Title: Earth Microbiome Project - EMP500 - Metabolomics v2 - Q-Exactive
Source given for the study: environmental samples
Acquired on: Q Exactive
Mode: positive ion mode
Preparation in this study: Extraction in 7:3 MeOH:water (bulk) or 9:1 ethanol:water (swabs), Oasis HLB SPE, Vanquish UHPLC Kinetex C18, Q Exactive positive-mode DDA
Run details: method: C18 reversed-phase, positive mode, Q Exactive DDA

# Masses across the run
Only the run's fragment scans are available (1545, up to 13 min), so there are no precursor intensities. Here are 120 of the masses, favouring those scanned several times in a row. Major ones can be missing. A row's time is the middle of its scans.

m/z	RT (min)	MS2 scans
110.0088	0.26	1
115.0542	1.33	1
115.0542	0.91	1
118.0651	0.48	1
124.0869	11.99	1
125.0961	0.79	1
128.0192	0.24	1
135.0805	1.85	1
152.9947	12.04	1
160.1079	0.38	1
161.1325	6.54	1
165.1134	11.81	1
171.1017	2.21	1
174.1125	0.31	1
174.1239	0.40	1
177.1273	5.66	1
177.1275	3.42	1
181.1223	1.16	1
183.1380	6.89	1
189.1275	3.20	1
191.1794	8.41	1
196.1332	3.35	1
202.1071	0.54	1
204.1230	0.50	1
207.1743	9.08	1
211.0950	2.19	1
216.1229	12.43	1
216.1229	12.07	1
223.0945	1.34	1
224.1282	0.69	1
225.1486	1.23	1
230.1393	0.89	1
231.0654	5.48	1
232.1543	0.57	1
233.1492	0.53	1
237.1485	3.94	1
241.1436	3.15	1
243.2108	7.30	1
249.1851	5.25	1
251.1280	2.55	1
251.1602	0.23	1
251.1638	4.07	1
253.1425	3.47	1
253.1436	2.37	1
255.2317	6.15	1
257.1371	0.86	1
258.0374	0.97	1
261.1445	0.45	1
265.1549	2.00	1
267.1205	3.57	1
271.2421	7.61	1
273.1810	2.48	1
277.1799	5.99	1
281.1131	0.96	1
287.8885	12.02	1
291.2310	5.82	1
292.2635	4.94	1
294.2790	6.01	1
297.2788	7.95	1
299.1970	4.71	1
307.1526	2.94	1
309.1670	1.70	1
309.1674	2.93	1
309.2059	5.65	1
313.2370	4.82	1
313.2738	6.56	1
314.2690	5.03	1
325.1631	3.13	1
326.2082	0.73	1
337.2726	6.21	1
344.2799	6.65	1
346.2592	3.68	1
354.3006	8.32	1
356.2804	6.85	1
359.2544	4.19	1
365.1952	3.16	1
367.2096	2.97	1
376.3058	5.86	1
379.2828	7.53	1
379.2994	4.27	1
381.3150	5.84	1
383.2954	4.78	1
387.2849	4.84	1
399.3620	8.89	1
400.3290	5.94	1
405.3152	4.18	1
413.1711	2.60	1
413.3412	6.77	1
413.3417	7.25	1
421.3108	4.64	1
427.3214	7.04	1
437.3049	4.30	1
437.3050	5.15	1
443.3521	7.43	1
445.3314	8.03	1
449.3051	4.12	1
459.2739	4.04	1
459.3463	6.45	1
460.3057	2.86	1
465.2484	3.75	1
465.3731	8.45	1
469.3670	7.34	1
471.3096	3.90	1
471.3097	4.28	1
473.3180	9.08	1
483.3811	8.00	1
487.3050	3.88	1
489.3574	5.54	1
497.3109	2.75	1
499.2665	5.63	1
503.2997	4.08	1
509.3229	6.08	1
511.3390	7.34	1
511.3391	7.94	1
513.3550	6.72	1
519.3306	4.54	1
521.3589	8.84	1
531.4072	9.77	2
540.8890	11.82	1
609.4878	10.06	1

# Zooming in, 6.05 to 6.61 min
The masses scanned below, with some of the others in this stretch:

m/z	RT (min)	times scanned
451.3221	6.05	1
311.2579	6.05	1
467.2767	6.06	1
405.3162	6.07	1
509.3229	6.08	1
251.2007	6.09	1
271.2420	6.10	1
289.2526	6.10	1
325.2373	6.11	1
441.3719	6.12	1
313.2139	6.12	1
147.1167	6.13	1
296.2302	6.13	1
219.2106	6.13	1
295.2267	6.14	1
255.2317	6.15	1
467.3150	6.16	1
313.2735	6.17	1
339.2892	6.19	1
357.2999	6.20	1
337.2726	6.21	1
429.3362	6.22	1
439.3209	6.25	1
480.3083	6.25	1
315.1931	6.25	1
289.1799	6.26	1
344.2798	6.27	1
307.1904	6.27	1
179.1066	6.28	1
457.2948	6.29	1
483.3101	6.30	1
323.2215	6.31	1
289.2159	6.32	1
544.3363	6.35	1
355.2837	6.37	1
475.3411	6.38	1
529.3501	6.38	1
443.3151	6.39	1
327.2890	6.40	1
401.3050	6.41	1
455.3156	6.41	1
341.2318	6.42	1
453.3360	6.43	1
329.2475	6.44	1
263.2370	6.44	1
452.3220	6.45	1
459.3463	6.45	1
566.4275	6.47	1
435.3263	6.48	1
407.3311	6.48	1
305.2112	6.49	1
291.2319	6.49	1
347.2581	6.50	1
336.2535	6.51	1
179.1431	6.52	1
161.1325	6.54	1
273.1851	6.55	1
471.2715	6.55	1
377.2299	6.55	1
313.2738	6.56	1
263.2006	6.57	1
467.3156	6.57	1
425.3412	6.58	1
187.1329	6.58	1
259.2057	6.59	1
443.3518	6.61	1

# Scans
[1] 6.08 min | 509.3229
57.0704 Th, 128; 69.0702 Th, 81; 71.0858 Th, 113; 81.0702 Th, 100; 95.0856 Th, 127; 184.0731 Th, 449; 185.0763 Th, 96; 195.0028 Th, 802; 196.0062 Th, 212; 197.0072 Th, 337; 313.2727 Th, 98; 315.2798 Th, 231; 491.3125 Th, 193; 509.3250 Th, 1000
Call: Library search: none. No confident formula. Losses from the precursor: H2O to 491.3125. Small ions: 95.0856 C7H11+, 81.0702 C6H9+, 71.0858 C5H11+, 69.0702 C5H9+, 57.0704 C4H9+.

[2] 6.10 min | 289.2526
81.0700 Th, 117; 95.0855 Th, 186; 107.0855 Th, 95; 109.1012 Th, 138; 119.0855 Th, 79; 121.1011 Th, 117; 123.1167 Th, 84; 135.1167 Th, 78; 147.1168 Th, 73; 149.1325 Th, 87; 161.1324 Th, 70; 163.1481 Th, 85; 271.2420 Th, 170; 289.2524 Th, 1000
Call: Likely formula C20H32O ([M+H]+, ion C20H33O+).
Assigned peaks: m/z 289.2524 C20H33O+ (precursor); m/z 271.2420 C20H31+ loss of H2O; m/z 163.1481 C12H19+; m/z 119.0855 C9H11+; m/z 109.1012 C8H13+; m/z 107.0855 C8H11+; m/z 95.0855 C7H11+; m/z 81.0700 C6H9+

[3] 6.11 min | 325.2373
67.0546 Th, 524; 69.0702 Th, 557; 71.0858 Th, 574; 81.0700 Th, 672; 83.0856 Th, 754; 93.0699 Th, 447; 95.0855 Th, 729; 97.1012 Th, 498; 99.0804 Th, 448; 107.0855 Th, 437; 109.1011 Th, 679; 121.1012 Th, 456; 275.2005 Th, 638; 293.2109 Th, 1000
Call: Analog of FA 18:3;O; mass difference +30.0106, +CH2O. Likely C19H32O4, observed as [M+H]+. Treat the relationship as a lead only.
Assigned peaks: m/z 109.1011 C8H13+; m/z 107.0855 C8H11+; m/z 99.0804 C6H11O+; m/z 97.1012 C7H13+; m/z 95.0855 C7H11+; m/z 93.0699 C7H9+; m/z 83.0856 C6H11+; m/z 81.0700 C6H9+; m/z 71.0858 C5H11+; m/z 69.0702 C5H9+; m/z 67.0546 C5H7+

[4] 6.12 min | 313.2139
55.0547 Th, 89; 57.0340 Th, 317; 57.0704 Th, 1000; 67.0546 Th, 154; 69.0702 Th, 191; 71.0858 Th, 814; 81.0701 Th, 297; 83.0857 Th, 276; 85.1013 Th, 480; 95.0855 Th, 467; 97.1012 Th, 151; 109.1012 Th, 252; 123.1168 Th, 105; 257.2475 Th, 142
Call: Best ion formula, uncertain: C19H30NaO2+. This ion alone may not settle the call.
Assigned peaks: m/z 109.1012 C8H13+; m/z 97.1012 C7H13+; m/z 95.0855 C7H11+; m/z 85.1013 C6H13+; m/z 83.0857 C6H11+; m/z 81.0701 C6H9+; m/z 71.0858 C5H11+; m/z 69.0702 C5H9+; m/z 67.0546 C5H7+; m/z 57.0704 C4H9+; m/z 57.0340 C3H5O+; m/z 55.0547 C4H7+

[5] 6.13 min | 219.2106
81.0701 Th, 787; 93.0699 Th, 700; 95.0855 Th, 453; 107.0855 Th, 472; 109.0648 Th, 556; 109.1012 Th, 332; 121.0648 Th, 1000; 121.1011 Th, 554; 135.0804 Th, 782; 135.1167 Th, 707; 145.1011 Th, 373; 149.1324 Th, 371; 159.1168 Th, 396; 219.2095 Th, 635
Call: Ion formula C16H27+; adduct and structure open. A better scan would help confirm this.
Assigned peaks: m/z 219.2095 C16H27+ (precursor); m/z 109.1012 C8H13+; m/z 107.0855 C8H11+; m/z 95.0855 C7H11+; m/z 93.0699 C7H9+; m/z 81.0701 C6H9+

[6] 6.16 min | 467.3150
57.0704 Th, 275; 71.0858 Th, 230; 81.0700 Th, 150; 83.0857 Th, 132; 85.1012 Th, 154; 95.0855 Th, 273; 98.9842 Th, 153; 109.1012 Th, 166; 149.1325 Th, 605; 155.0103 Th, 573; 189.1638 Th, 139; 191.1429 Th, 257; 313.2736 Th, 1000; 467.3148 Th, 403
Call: Best ion formula, uncertain: C30H43O4+.
Assigned peaks: m/z 467.3148 C30H43O4+ (precursor); m/z 313.2736 C19H37O3+; m/z 191.1429 C13H19O+; m/z 189.1638 C14H21+; m/z 109.1012 C8H13+; m/z 95.0855 C7H11+; m/z 85.1012 C6H13+; m/z 83.0857 C6H11+; m/z 81.0700 C6H9+; m/z 71.0858 C5H11+; m/z 57.0704 C4H9+

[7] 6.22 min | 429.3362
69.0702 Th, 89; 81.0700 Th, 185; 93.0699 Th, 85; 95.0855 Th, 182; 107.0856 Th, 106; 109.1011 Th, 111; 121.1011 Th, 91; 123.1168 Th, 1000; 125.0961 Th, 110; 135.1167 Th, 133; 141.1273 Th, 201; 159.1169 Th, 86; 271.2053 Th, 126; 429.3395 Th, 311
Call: Likely formula C28H44O3 ([M+H]+, ion C28H45O3+). Likely class: Steroids and steroid derivatives.
Assigned peaks: m/z 429.3395 C28H45O3+ (precursor); m/z 271.2053 C19H27O+; m/z 141.1273 C9H17O+; m/z 125.0961 C8H13O+; m/z 109.1011 C8H13+; m/z 107.0856 C8H11+; m/z 95.0855 C7H11+; m/z 93.0699 C7H9+; m/z 81.0700 C6H9+; m/z 69.0702 C5H9+

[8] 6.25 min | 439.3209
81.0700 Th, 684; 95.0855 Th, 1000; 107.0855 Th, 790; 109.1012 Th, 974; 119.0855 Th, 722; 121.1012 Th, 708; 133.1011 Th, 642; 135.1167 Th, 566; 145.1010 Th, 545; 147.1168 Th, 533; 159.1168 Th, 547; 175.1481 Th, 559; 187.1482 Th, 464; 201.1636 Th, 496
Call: Ion formula C29H43O3+; adduct and structure open.
Assigned peaks: m/z 201.1636 C15H21+; m/z 187.1482 C14H19+; m/z 175.1481 C13H19+; m/z 119.0855 C9H11+; m/z 109.1012 C8H13+; m/z 107.0855 C8H11+; m/z 95.0855 C7H11+; m/z 81.0700 C6H9+

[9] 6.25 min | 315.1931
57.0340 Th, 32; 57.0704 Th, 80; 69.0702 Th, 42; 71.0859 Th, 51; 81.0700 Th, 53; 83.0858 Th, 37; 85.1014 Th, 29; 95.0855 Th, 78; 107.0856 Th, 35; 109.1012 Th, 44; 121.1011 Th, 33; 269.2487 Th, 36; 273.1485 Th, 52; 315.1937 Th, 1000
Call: Ion formula C18H28NaO3+; adduct and structure open. This ion alone may not settle the call.
Assigned peaks: m/z 315.1937 C18H28NaO3+ (precursor); m/z 109.1012 C8H13+; m/z 107.0856 C8H11+; m/z 95.0855 C7H11+; m/z 85.1014 C6H13+; m/z 83.0858 C6H11+; m/z 81.0700 C6H9+; m/z 71.0859 C5H11+; m/z 69.0702 C5H9+; m/z 57.0704 C4H9+; m/z 57.0340 C3H5O+

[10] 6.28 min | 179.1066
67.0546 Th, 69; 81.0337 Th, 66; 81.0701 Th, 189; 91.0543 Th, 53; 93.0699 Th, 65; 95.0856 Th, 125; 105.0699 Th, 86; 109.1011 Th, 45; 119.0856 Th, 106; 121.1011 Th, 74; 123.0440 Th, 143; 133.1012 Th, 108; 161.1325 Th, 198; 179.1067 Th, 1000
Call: Ion formula C11H15O2+; adduct and structure open.
Assigned peaks: m/z 179.1067 C11H15O2+ (precursor); m/z 123.0440 C7H7O2+ loss of C4H8; m/z 119.0856 C9H11+ loss of C2H4O2; m/z 109.1011 C8H13+ loss of C3H2O2; m/z 105.0699 C8H9+ loss of C3H6O2; m/z 95.0856 C7H11+ loss of C4H4O2; m/z 93.0699 C7H9+ loss of C4H6O2; m/z 91.0543 C7H7+ loss of C4H8O2; m/z 81.0701 C6H9+ loss of C5H6O2; m/z 81.0337 C5H5O+ loss of C6H10O; m/z 67.0546 C5H7+

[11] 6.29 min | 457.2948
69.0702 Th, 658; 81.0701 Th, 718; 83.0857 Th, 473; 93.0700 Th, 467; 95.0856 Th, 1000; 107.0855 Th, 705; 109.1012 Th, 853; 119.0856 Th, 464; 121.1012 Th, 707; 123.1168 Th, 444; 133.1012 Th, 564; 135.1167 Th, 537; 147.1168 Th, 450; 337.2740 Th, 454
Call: Ion formula C28H41O5+; adduct and structure open.
Assigned peaks: m/z 337.2740 C21H37O3+; m/z 119.0856 C9H11+; m/z 109.1012 C8H13+; m/z 107.0855 C8H11+; m/z 95.0856 C7H11+; m/z 93.0700 C7H9+; m/z 83.0857 C6H11+; m/z 81.0701 C6H9+; m/z 69.0702 C5H9+

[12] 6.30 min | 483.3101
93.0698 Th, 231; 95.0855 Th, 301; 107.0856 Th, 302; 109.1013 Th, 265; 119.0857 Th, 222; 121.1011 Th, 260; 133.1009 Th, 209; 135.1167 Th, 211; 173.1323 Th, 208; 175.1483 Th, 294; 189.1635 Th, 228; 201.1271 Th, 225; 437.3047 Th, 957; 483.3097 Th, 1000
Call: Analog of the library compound (CC1(C(=O)O)CCC2(C)CCC3(C)C(=C2C1)CC(=O)C1C2(C)CCC(=O)C(C)(C)C2CCC13C); mass difference +13.9793, +O -H2. Likely C30H42O5, observed as [M+H]+. The formula is firmer than the structure.
Assigned peaks: m/z 483.3097 C30H43O5+ (precursor); m/z 437.3047 C29H41O3+ loss of CH2O2; m/z 201.1271 C14H17O+; m/z 189.1635 C14H21+; m/z 175.1483 C13H19+; m/z 119.0857 C9H11+; m/z 109.1013 C8H13+; m/z 107.0856 C8H11+; m/z 95.0855 C7H11+; m/z 93.0698 C7H9+

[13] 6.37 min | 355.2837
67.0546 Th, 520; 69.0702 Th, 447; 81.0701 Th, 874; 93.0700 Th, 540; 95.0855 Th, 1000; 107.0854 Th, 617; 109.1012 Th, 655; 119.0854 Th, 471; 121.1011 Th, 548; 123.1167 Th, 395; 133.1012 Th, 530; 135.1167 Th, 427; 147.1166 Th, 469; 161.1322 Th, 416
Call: Ion formula C21H39O4+; adduct and structure open.
Assigned peaks: m/z 119.0854 C9H11+; m/z 109.1012 C8H13+; m/z 107.0854 C8H11+; m/z 95.0855 C7H11+; m/z 93.0700 C7H9+; m/z 81.0701 C6H9+; m/z 69.0702 C5H9+; m/z 67.0546 C5H7+

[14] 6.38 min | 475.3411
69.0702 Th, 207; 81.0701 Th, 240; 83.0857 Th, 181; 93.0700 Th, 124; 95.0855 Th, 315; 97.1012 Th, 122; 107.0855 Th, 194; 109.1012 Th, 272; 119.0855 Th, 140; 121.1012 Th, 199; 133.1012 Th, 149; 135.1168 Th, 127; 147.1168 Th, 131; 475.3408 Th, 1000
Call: Ion formula C29H47O5+; adduct and structure open. This ion alone may not settle the call.
Assigned peaks: m/z 475.3408 C29H47O5+ (precursor); m/z 119.0855 C9H11+; m/z 109.1012 C8H13+; m/z 107.0855 C8H11+; m/z 97.1012 C7H13+; m/z 95.0855 C7H11+; m/z 93.0700 C7H9+; m/z 83.0857 C6H11+; m/z 81.0701 C6H9+; m/z 69.0702 C5H9+

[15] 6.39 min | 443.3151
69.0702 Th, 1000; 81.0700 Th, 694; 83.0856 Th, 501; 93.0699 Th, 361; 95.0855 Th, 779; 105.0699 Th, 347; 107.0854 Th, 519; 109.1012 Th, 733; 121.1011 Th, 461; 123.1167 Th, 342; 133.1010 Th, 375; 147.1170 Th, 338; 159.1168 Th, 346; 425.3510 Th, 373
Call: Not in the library, but it fragments like Ergosterol peroxide (CC(C)C(C)C=CC(C)C1CCC2C1(C)CCC1C23C=CC2(CC(O)CCC12C)OO3) offset by +13.9793 = +O -H2. Formula C28H42O4, [M+H]+. Suggests CH2 oxidized to a carbonyl. The formula is firmer than the structure.
Assigned peaks: m/z 109.1012 C8H13+; m/z 107.0854 C8H11+; m/z 105.0699 C8H9+; m/z 95.0855 C7H11+; m/z 93.0699 C7H9+; m/z 83.0856 C6H11+; m/z 81.0700 C6H9+; m/z 69.0702 C5H9+

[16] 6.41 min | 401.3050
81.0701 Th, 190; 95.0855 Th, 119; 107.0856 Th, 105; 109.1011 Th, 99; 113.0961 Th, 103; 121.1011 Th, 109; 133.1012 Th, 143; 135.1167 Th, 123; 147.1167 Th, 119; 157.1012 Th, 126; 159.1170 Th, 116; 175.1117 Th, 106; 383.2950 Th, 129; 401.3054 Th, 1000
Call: Ion formula C26H41O3+; adduct and structure open. Likely class: Steroids and steroid derivatives.
Assigned peaks: m/z 401.3054 C26H41O3+ (precursor); m/z 383.2950 C26H39O2+ loss of H2O; m/z 175.1117 C12H15O+; m/z 157.1012 C12H13+; m/z 113.0961 C7H13O+; m/z 109.1011 C8H13+; m/z 107.0856 C8H11+; m/z 95.0855 C7H11+; m/z 81.0701 C6H9+

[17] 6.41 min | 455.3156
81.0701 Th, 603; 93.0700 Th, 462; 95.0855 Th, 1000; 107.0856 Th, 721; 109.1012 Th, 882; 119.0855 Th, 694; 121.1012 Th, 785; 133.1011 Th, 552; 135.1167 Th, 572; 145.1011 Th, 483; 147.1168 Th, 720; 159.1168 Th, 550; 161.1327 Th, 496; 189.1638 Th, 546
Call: Ion formula C29H43O4+; adduct and structure open.
Assigned peaks: m/z 189.1638 C14H21+; m/z 119.0855 C9H11+; m/z 109.1012 C8H13+; m/z 107.0856 C8H11+; m/z 95.0855 C7H11+; m/z 93.0700 C7H9+; m/z 81.0701 C6H9+

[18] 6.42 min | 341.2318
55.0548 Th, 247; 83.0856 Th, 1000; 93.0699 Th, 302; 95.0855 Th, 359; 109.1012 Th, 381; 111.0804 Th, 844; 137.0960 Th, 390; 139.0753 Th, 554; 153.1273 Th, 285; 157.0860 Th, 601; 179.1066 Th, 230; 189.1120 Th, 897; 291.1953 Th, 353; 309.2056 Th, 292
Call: Ion formula C19H33O5+; adduct and structure open.
Assigned peaks: m/z 309.2056 C18H29O4+ loss of CH4O; m/z 291.1953 C18H27O3+; m/z 189.1120 C9H17O4+; m/z 179.1066 C11H15O2+; m/z 157.0860 C8H13O3+; m/z 153.1273 C10H17O+; m/z 139.0753 C8H11O2+; m/z 137.0960 C9H13O+; m/z 111.0804 C7H11O+; m/z 109.1012 C8H13+; m/z 95.0855 C7H11+; m/z 93.0699 C7H9+; m/z 83.0856 C6H11+; m/z 55.0548 C4H7+

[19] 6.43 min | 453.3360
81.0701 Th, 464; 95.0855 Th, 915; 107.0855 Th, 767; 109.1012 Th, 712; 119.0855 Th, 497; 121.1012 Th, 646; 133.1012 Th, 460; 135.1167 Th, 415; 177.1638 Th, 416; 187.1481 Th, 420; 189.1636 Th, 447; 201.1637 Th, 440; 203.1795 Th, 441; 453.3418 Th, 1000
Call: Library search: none. No confident formula. Small ions: 119.0855 C9H11+, 109.1012 C8H13+, 107.0855 C8H11+, 95.0855 C7H11+, 81.0701 C6H9+.

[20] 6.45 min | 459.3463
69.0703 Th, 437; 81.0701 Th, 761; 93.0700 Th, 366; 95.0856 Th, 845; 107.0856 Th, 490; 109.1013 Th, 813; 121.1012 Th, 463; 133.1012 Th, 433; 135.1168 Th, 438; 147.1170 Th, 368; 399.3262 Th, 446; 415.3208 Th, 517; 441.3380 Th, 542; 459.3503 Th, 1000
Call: Level 3: related to the [M+H]+ ion of Ergosterol peroxide, CC(C)C(C)C=CC(C)C1CCC2C1(C)CCC1C23C=CC2(CC(O)CCC12C)OO3, with +CH2O (+30.0106 Da). Likely C29H46O4, observed as [M+H]+. Treat the relationship as a lead only.
Assigned peaks: m/z 459.3503 C29H47O4+ (precursor); m/z 109.1013 C8H13+; m/z 107.0856 C8H11+; m/z 95.0856 C7H11+; m/z 93.0700 C7H9+; m/z 81.0701 C6H9+; m/z 69.0703 C5H9+

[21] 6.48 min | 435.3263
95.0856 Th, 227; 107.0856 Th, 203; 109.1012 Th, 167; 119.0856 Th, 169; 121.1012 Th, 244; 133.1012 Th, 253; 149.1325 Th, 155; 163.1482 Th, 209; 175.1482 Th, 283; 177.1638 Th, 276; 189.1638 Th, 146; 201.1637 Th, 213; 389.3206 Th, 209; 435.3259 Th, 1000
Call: Ion formula C30H43O2+; adduct and structure open.
Assigned peaks: m/z 435.3259 C30H43O2+ (precursor); m/z 389.3206 C29H41+ loss of CH2O2; m/z 201.1637 C15H21+; m/z 189.1638 C14H21+; m/z 177.1638 C13H21+; m/z 175.1482 C13H19+; m/z 163.1482 C12H19+; m/z 119.0856 C9H11+; m/z 109.1012 C8H13+; m/z 107.0856 C8H11+; m/z 95.0856 C7H11+

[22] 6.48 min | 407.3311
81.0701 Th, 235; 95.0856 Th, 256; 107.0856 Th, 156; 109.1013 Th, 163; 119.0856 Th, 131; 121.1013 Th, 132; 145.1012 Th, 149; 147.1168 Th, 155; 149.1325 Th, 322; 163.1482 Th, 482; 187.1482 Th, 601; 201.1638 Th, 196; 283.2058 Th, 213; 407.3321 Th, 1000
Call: Ion formula C29H43O+; adduct and structure open. Likely class: Prenol lipids.
Assigned peaks: m/z 407.3321 C29H43O+ (precursor); m/z 283.2058 C20H27O+; m/z 201.1638 C15H21+; m/z 187.1482 C14H19+; m/z 163.1482 C12H19+; m/z 119.0856 C9H11+; m/z 109.1013 C8H13+; m/z 107.0856 C8H11+; m/z 95.0856 C7H11+; m/z 81.0701 C6H9+

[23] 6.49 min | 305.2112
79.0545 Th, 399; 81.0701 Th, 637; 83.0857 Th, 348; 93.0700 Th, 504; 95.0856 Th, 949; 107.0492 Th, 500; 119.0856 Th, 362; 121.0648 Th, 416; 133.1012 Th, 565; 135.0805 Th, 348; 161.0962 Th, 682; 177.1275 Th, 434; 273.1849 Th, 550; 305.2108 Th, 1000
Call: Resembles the [M+H-H2O]+ spectrum of FA 18:3;O2 (m/z 293.2111); the precursor differs by +C. That gives C19H29O3+. The formula is firmer than the structure.
Assigned peaks: m/z 305.2108 C19H29O3+ (precursor); m/z 177.1275 C12H17O+; m/z 161.0962 C11H13O+; m/z 135.0805 C9H11O+; m/z 121.0648 C8H9O+; m/z 119.0856 C9H11+; m/z 107.0492 C7H7O+; m/z 95.0856 C7H11+; m/z 93.0700 C7H9+; m/z 83.0857 C6H11+; m/z 81.0701 C6H9+; m/z 79.0545 C6H7+

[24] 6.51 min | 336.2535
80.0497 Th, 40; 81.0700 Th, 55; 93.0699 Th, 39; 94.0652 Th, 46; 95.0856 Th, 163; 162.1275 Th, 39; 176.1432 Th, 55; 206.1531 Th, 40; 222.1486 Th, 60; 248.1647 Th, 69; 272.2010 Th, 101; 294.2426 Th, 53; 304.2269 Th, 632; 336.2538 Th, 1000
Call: Ion formula C20H34NO3+; adduct and structure open.
Assigned peaks: m/z 336.2538 C20H34NO3+ (precursor); m/z 304.2269 C19H30NO2+ loss of CH4O; m/z 294.2426 C18H32NO2+ loss of C2H2O; m/z 272.2010 C18H26NO+; m/z 248.1647 C15H22NO2+ loss of C5H12O; m/z 222.1486 C13H20NO2+; m/z 206.1531 C13H20NO+; m/z 176.1432 C12H18N+; m/z 162.1275 C11H16N+; m/z 95.0856 C7H11+; m/z 94.0652 C6H8N+; m/z 93.0699 C7H9+; m/z 81.0700 C6H9+; m/z 80.0497 C5H6N+

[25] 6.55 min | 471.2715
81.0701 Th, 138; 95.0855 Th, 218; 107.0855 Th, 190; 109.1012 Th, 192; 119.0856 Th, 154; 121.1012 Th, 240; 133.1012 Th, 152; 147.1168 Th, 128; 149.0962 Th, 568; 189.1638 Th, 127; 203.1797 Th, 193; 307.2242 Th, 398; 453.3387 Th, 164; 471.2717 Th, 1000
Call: Likely formula C26H40O6 ([M+Na]+, ion C26H40NaO6+).
Assigned peaks: m/z 471.2717 C26H40NaO6+ (precursor); m/z 307.2242 C17H32NaO3+; m/z 203.1797 C15H23+; m/z 189.1638 C14H21+; m/z 149.0962 C10H13O+; m/z 119.0856 C9H11+; m/z 109.1012 C8H13+; m/z 107.0855 C8H11+; m/z 95.0855 C7H11+; m/z 81.0701 C6H9+

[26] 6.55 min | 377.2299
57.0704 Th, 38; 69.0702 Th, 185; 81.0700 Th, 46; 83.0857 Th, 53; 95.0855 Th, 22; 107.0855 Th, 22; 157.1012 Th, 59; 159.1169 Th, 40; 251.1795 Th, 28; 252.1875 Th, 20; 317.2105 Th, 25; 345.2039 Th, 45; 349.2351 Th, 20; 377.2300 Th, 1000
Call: Likely formula C20H34O5 ([M+Na]+, ion C20H34NaO5+).
Assigned peaks: m/z 377.2300 C20H34NaO5+ (precursor); m/z 349.2351 C19H34NaO4+ loss of CO; m/z 345.2039 C19H30NaO4+ loss of CH4O; m/z 317.2105 C20H29O3+; m/z 252.1875 C19H24+•; m/z 251.1795 C19H23+; m/z 157.1012 C12H13+; m/z 107.0855 C8H11+; m/z 95.0855 C7H11+; m/z 83.0857 C6H11+; m/z 81.0700 C6H9+; m/z 69.0702 C5H9+; m/z 57.0704 C4H9+

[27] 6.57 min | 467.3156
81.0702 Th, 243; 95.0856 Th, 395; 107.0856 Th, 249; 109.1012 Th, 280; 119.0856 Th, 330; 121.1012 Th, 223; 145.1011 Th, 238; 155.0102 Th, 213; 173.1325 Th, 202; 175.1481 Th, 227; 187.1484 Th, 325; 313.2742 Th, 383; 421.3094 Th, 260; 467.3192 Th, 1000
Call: Level 3: related to the [M+H-H2O]+ ion of Asiatic Acid, CC1CCC2(C(=O)O)CCC3(C)C(=CCC4C5(C)CC(O)C(O)C(C)(CO)C5CCC43C)C2C1C, with -H4 (-4.0313 Da). Ion formula C30H43O4+. The scaffold is a hypothesis.
Assigned peaks: m/z 467.3192 C30H43O4+ (precursor); m/z 421.3094 C29H41O2+ loss of CH2O2; m/z 187.1484 C14H19+; m/z 175.1481 C13H19+; m/z 119.0856 C9H11+; m/z 109.1012 C8H13+; m/z 107.0856 C8H11+; m/z 95.0856 C7H11+; m/z 81.0702 C6H9+

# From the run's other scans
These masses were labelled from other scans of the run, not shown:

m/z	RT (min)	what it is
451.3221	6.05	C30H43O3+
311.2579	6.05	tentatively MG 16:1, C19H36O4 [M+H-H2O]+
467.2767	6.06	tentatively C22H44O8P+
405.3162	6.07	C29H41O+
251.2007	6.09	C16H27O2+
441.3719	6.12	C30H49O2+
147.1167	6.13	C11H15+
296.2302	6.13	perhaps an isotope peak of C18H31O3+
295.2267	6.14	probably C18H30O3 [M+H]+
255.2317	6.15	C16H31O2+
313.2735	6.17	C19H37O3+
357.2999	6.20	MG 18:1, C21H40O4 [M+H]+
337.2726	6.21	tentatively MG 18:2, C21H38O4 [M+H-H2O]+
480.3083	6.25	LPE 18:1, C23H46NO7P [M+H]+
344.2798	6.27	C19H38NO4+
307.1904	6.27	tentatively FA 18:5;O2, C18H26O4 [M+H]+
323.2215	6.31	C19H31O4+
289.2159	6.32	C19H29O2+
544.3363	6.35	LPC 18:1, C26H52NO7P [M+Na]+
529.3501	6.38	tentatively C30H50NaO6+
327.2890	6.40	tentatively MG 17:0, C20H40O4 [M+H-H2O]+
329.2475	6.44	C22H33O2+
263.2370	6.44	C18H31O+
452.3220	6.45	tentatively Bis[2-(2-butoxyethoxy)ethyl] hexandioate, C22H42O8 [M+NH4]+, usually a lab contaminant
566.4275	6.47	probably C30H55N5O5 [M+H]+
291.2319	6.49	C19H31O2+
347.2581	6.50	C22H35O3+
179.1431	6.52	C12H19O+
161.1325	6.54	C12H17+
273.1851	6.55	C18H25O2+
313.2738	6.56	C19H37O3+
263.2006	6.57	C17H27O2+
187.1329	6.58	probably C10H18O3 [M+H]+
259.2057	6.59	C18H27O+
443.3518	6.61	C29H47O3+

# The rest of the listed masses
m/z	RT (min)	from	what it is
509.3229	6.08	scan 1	unknown
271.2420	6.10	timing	probably [M+H-H2O]+ of the molecule that gives 289.2526 (C20H32O)
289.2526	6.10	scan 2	probably C20H32O [M+H]+
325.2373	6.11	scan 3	probably C19H32O4 [M+H]+
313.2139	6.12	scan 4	tentatively C19H30NaO2+
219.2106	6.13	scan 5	probably C16H27+
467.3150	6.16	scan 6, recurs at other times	tentatively C30H43O4+ (perhaps background, or a peak's tail)
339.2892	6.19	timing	probably [M+H-H2O]+ of the molecule that gives 357.2999 (MG 18:1)
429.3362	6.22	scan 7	probably C28H44O3 [M+H]+
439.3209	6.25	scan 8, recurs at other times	C29H43O3+ (perhaps background, or a peak's tail)
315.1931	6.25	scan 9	probably C18H28NaO3+
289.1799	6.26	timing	probably [M+H-H2O]+ of the molecule that gives 307.1904 (tentatively FA 18:5;O2)
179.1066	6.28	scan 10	C11H15O2+
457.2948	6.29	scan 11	C28H41O5+
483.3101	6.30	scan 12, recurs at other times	probably C30H42O5 [M+H]+ (perhaps background, or a peak's tail)
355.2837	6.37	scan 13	C21H39O4+
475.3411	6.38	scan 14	probably C29H47O5+
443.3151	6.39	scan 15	probably C28H42O4 [M+H]+
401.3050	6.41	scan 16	C26H41O3+
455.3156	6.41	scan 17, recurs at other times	C29H43O4+ (perhaps background, or a peak's tail)
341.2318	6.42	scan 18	C19H33O5+
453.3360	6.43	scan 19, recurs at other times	unknown (perhaps background, or a peak's tail)
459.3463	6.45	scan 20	probably C29H46O4 [M+H]+
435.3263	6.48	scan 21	C30H43O2+
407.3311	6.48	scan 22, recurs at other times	C29H43O+ (perhaps background, or a peak's tail)
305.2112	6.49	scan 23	C19H29O3+
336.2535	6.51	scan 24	C20H34NO3+
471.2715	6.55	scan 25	probably C26H40O6 [M+Na]+
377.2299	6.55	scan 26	probably C20H34O5 [M+Na]+
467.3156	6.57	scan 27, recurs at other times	C30H43O4+ (perhaps background, or a peak's tail)
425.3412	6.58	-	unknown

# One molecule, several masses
- At 6.10 min, 2 masses probably come from one molecule, C20H32O: 289.2526 [M+H]+ and 271.2420 [M+H-H2O]+.
- At 6.20 min, 2 masses probably come from one molecule, MG 18:1 (C21H40O4): 357.2999 [M+H]+ and 339.2892 [M+H-H2O]+.
- At 6.27 min, 2 masses probably come from one molecule, tentatively FA 18:5;O2 (C18H26O4): 307.1904 [M+H]+ and 289.1799 [M+H-H2O]+.